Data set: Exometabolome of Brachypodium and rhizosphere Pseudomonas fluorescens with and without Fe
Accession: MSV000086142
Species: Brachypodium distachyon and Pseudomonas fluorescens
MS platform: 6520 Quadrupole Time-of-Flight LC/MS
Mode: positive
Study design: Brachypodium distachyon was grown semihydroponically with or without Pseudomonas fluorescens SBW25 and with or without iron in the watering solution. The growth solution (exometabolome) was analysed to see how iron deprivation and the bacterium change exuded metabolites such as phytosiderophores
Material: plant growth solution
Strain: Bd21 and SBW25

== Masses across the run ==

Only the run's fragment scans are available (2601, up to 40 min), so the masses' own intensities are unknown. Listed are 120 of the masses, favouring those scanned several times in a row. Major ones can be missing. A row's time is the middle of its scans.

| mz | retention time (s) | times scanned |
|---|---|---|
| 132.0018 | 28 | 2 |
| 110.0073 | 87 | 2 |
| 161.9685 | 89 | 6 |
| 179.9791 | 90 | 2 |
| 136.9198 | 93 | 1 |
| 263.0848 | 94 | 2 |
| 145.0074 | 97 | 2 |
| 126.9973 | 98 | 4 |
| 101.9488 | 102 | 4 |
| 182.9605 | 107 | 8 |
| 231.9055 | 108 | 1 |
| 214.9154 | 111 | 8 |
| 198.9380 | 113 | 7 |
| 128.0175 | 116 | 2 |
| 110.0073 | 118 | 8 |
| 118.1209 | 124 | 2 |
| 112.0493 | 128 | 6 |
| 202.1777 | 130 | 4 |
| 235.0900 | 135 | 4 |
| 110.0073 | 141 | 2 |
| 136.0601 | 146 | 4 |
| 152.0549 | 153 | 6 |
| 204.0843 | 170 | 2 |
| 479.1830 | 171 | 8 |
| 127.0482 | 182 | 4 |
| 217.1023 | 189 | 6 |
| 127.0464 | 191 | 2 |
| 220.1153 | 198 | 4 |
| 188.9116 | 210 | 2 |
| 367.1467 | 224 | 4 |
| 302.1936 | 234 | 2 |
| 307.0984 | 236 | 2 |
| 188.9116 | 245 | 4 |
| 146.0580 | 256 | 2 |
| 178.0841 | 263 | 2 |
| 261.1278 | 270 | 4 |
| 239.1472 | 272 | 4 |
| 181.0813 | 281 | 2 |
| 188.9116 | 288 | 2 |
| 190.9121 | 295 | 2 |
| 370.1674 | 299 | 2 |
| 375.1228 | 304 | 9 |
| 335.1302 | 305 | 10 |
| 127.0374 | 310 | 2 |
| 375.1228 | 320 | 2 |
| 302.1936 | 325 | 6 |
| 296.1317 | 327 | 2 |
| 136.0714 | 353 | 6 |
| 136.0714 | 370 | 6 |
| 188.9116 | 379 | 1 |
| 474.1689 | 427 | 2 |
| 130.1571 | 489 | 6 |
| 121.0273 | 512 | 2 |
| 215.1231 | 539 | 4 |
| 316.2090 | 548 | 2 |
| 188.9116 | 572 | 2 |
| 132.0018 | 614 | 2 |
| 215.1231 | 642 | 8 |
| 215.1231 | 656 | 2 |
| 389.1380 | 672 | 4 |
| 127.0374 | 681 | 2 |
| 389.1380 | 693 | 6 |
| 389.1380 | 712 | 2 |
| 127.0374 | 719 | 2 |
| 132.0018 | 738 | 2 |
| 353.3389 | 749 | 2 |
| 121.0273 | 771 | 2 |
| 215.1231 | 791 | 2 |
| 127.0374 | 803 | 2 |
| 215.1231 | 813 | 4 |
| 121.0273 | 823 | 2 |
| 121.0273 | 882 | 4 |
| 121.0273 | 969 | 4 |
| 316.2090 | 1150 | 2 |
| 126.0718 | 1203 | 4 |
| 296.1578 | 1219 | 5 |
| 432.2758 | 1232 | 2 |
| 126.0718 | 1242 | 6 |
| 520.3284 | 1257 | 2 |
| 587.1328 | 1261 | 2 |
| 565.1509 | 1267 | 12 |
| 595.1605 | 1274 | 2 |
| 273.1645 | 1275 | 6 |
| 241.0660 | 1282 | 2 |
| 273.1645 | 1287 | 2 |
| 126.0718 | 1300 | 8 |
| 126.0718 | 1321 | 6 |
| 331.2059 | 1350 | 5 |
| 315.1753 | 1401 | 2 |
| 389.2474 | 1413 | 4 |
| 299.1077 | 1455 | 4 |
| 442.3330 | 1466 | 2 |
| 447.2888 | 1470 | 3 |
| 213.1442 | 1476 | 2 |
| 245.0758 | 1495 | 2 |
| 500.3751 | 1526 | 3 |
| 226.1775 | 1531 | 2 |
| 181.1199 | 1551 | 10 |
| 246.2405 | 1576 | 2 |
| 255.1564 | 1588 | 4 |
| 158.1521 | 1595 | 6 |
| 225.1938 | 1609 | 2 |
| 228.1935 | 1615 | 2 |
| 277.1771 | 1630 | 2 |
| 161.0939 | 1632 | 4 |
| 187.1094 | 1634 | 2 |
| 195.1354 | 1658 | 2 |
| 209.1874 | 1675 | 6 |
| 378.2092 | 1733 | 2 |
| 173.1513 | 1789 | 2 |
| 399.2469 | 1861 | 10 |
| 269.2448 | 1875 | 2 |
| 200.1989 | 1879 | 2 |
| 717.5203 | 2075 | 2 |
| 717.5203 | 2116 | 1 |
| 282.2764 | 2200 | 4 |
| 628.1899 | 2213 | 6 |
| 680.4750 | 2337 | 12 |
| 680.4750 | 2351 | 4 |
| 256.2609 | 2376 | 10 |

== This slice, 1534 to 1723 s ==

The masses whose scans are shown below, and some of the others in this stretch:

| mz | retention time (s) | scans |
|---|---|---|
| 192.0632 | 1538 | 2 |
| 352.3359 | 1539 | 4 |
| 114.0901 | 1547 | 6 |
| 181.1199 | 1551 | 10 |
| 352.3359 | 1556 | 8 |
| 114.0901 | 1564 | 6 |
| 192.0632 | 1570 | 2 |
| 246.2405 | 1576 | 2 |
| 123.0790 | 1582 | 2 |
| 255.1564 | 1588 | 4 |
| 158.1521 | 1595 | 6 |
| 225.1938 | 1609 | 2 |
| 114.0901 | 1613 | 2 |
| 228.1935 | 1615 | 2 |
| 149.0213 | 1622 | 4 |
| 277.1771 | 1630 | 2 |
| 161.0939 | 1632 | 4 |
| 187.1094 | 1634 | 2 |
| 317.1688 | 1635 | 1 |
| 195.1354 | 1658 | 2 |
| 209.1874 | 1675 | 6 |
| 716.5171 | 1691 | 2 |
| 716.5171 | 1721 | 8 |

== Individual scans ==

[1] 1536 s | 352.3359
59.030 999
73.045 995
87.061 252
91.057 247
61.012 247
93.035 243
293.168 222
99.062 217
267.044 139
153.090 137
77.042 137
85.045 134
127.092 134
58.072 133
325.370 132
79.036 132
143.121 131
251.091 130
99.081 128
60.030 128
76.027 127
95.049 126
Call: By mass alone: 95.049 C6H7O+.

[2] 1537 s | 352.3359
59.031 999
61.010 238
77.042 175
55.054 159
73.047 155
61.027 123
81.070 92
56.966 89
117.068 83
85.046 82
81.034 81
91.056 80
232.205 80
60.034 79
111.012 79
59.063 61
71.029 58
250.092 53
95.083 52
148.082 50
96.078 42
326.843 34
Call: By mass alone: 81.070 C6H9+, 55.054 C4H7+.

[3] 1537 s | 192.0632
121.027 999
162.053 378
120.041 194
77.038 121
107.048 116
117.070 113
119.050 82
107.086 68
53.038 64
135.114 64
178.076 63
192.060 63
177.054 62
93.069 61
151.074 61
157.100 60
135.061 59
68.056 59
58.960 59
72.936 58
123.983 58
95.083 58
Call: Tentative composition C10H10NO3+. (p = 0.65).
Fragment ions: 162.053: C9H8NO2+ | 121.027: C7H5O2+ | 107.048: C7H7O+ | 93.069: C7H9+ | 77.038: C6H5+ | 53.038: C4H5+

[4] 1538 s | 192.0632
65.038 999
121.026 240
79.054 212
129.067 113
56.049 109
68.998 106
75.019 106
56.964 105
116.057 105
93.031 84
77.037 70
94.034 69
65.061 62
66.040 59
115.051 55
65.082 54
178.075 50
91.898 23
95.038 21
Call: Tentative composition C10H10NO3+. (p = 0.68).
Fragment ions: 79.054: C6H7+ | 77.037: C6H5+ | 65.038: C5H5+ | 56.049: C3H6N+

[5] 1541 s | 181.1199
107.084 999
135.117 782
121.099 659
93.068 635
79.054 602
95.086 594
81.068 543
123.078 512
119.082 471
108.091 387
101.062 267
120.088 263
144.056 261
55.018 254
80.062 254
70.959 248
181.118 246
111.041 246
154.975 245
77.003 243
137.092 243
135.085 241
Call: Tentatively Dihydroactinidiolide, CC1(C)CCCC2(C)OC(=O)C=C12 (C11H16O2, [M+H]+). (p = 0.56).
Fragment ions: 135.117: C10H15+ | 121.099: C9H13+ | 107.084: C8H11+ | 95.086: C7H11+ | 93.068: C7H9+ | 79.054: C6H7+ | 55.018: C3H3O+
Possible structures for C11H16O2 [M+H]+ (probability): Dihydroactinidiolide, CC1(C)CCCC2(C)OC(=O)C=C12 (0.56) | other (0.44)

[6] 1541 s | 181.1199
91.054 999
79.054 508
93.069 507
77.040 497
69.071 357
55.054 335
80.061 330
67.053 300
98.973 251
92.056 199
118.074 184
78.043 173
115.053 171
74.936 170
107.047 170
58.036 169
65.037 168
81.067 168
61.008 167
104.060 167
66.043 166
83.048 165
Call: Tentative composition C11H17O2+. (p = 0.66).
Fragment ions: 115.053: C9H7+ | 107.047: C7H7O+ | 104.060: C8H8+• | 93.069: C7H9+ | 91.054: C7H7+ | 83.048: C5H7O+ | 79.054: C6H7+ | 67.053: C5H7+ | 65.037: C5H5+ | 55.054: C4H7+

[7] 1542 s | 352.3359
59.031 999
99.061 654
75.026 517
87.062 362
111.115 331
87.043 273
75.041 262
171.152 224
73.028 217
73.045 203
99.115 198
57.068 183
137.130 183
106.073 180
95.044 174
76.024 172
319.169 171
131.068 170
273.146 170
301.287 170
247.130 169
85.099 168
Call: By mass alone: 111.115 C8H15+, 99.115 C7H15+, 87.043 C4H7O2+, 73.028 C3H5O2+.

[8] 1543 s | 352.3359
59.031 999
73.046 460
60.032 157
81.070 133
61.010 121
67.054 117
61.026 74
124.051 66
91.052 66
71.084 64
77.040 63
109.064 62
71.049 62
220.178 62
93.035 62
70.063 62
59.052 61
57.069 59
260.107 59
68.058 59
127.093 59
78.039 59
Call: By mass alone: 81.070 C6H9+, 71.084 C5H11+, 71.049 C4H7O+, 67.054 C5H7+, 57.069 C4H9+.

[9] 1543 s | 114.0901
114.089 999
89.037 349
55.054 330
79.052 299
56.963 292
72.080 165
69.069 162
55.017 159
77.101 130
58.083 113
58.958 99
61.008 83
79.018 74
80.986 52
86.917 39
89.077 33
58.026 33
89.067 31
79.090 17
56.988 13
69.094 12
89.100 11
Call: Likely formula C6H11NO ([M+H]+, ion C6H12NO+).

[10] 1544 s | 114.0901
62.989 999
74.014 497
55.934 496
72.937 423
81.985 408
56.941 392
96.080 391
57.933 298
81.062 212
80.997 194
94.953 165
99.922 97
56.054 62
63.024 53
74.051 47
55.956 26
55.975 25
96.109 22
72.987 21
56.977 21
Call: The ion is C6H12NO+. A better scan would help confirm this. Much of the strong signal is not assigned to this ion.

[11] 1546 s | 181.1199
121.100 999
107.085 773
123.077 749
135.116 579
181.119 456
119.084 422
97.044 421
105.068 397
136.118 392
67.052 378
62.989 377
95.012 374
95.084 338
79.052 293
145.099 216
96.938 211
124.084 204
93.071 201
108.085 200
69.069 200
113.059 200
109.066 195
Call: The ion is C11H17O2+.

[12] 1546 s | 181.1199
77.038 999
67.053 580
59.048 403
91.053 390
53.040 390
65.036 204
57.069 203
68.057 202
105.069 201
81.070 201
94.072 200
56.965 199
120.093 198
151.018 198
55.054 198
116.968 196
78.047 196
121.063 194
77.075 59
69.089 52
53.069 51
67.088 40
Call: Likely formula C11H16O2 ([M+H]+, ion C11H17O2+). (p = 0.78).
Fragment ions: 121.063: C8H9O+ | 120.093: C9H12+• | 105.069: C8H9+ | 91.053: C7H7+ | 81.070: C6H9+ | 77.038: C6H5+ | 67.053: C5H7+ | 59.048: C3H7O+ | 57.069: C4H9+ | 55.054: C4H7+

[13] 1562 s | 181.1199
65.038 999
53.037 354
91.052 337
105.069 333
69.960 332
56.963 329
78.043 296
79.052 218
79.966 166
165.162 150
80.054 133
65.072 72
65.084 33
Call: By mass alone: 105.069 C8H9+, 65.038 C5H5+.

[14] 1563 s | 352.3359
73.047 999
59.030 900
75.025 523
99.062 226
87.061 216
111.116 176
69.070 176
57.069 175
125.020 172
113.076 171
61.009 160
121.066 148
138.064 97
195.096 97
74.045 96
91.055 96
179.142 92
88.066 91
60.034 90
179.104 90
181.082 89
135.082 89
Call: By mass alone: 138.064 C6H8N3O+, 111.116 C8H15+, 91.055 C7H7+, 69.070 C5H9+, 57.069 C4H9+.

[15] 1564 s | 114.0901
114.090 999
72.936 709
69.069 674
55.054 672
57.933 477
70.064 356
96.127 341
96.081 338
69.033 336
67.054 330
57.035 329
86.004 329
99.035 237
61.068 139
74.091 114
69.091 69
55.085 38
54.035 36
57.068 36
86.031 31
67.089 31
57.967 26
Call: Likely formula C6H11NO ([M+H]+, ion C6H12NO+). (p = 0.90).
Fragment ions: 114.090: precursor | 96.081: C6H10N+ | 70.064: C4H8N+ | 69.069: C5H9+ | 69.033: C4H5O+ | 67.054: C5H7+ | 57.068: C4H9+ | 55.054: C4H7+
Possible structures for C6H11NO [M+H]+ (probability): Caprolactam, OC1=NCCCCC1 (0.24) | 4-amino-2-methylcyclopent-3-en-1-ol, CC1C=C(N)CC1O (0.07) | 2-(aziridin-2-yl)-2-methylpropanal, CC(C)(C=O)C1CN1 (0.04) | other (0.65)

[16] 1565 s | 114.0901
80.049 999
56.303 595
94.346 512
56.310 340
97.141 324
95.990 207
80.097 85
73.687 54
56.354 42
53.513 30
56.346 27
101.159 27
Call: Likely formula C6H11NO ([M+H]+, ion C6H12NO+). Much of the strong signal is not assigned to this ion.

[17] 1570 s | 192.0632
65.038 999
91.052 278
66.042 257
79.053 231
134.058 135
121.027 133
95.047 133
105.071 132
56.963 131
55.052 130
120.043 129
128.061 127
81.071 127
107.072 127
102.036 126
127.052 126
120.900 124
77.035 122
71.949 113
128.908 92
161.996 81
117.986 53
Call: Tentative composition C10H10NO3+. A better scan would help confirm this.

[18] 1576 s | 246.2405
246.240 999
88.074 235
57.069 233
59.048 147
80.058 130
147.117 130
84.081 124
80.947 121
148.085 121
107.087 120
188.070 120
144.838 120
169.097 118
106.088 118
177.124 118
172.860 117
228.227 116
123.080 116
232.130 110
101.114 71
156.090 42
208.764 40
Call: The ion is C14H32NO2+.

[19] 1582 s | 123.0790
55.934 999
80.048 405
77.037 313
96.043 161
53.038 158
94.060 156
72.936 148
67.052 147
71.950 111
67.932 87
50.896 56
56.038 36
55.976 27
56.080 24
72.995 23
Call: Tentative composition C8H11O+. A better scan would help confirm this. Much of the strong signal is not assigned to this ion.

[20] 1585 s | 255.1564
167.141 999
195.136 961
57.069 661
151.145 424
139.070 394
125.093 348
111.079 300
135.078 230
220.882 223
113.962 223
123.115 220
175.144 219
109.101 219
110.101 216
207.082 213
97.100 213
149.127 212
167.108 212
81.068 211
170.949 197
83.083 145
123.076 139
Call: Tentative composition C14H23O4+. A better scan would help confirm this.

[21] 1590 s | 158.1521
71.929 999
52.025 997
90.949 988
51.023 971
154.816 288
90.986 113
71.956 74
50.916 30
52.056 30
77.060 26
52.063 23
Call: Tentative composition C9H20NO+. A better scan would help confirm this. Much of the strong signal is not assigned to this ion.

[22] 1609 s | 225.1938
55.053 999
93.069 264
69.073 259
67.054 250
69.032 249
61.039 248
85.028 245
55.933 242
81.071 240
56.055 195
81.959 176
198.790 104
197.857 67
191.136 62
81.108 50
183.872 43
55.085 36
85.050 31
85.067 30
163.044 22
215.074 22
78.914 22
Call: Likely formula C13H24N2O ([M+H]+, ion C13H25N2O+). (p = 0.81).
Fragment ions: 93.069: C7H9+ | 69.032: C4H5O+ | 67.054: C5H7+ | 55.053: C4H7+
Possible structures for C13H24N2O [M+H]+ (probability): Dicyclohexylurea, O=C(NC1CCCCC1)NC1CCCCC1 (0.17) | other (0.83)

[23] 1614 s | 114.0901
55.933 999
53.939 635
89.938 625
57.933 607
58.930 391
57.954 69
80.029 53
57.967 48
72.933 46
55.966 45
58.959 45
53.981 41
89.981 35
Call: Tentative composition C6H12NO+. A better scan would help confirm this. Much of the strong signal is not assigned to this ion.

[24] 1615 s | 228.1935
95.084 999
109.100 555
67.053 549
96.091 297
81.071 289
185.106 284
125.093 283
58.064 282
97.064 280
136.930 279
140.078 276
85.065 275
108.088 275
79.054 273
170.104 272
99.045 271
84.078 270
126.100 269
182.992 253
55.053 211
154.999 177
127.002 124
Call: Tentative composition C13H26NO2+.

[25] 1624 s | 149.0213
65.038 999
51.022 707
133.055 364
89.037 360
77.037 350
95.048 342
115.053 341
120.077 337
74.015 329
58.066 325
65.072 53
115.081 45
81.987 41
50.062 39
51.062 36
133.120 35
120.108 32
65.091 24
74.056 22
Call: Tentative composition C8H5O3+. A better scan would help confirm this. (p = 0.86).
Fragment ions: 65.038: C5H5+ | 51.022: C4H3+

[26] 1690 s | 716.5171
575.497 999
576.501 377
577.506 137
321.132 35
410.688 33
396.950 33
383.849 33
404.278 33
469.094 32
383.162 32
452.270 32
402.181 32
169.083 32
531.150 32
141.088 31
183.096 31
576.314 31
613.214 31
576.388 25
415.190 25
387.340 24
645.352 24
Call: PE 34:2, C39H74NO8P, [M+H]+; phosphatidylethanolamine by its class-specific fragments.
Fragment ions: 575.497: C37H67O4+

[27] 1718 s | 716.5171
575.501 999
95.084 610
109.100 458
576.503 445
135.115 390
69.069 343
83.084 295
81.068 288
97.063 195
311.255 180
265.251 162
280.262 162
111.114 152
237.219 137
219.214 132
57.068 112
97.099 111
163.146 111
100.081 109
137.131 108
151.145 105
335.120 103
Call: phosphatidylethanolamine; PE 34:2; C39H74NO8P; [M+H]+. Only the total of carbons and double bonds is known.
Fragment ions: 575.501: C37H67O4+ | 311.255: C19H35O3+ | 280.262: C18H34NO+ | 265.251: C18H33O+ | 237.219: C16H29O+ | 163.146: C12H19+ | 137.131: C10H17+ | 135.115: C10H15+ | 109.100: C8H13+ | 97.099: C7H13+ | 95.084: C7H11+ | 69.069: C5H9+

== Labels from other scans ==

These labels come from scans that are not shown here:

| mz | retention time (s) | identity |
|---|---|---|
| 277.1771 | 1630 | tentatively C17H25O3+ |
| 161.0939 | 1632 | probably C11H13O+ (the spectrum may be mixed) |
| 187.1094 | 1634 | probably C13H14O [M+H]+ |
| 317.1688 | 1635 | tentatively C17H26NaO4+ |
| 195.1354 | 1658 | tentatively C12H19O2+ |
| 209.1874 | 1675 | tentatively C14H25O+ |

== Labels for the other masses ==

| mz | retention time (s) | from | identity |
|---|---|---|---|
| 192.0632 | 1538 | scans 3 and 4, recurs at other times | tentatively C10H10NO3+ (perhaps background, or a peak's tail) |
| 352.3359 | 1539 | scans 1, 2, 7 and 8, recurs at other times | no label (perhaps background, or a peak's tail) |
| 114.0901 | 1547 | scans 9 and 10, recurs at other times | probably C6H11NO [M+H]+ (perhaps background, or a peak's tail) |
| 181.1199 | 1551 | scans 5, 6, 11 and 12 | tentatively Dihydroactinidiolide, C11H16O2 [M+H]+ |
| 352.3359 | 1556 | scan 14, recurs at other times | no label (perhaps background, or a peak's tail) |
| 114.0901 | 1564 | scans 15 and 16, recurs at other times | probably C6H11NO [M+H]+ (perhaps background, or a peak's tail) |
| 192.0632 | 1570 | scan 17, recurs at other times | tentatively C10H10NO3+ (perhaps background, or a peak's tail) |
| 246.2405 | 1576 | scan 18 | probably C14H32NO2+ |
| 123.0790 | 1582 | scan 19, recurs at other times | tentatively C8H11O+ (the spectrum may be mixed) (perhaps background, or a peak's tail) |
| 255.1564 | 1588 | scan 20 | tentatively C14H23O4+ |
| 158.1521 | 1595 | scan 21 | tentatively C9H20NO+ (the spectrum may be mixed) |
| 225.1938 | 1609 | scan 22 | probably C13H24N2O [M+H]+ |
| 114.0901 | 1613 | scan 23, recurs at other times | tentatively C6H12NO+ (the spectrum may be mixed) (perhaps background, or a peak's tail) |
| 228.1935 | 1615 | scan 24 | tentatively C13H26NO2+ |
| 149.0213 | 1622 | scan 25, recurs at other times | tentatively C8H5O3+ (perhaps background, or a peak's tail) |
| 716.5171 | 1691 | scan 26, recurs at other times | PE 34:2, C39H74NO8P [M+H]+ (perhaps background, or a peak's tail) |
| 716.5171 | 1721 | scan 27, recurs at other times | PE 34:2, C39H74NO8P [M+H]+ (perhaps background, or a peak's tail) |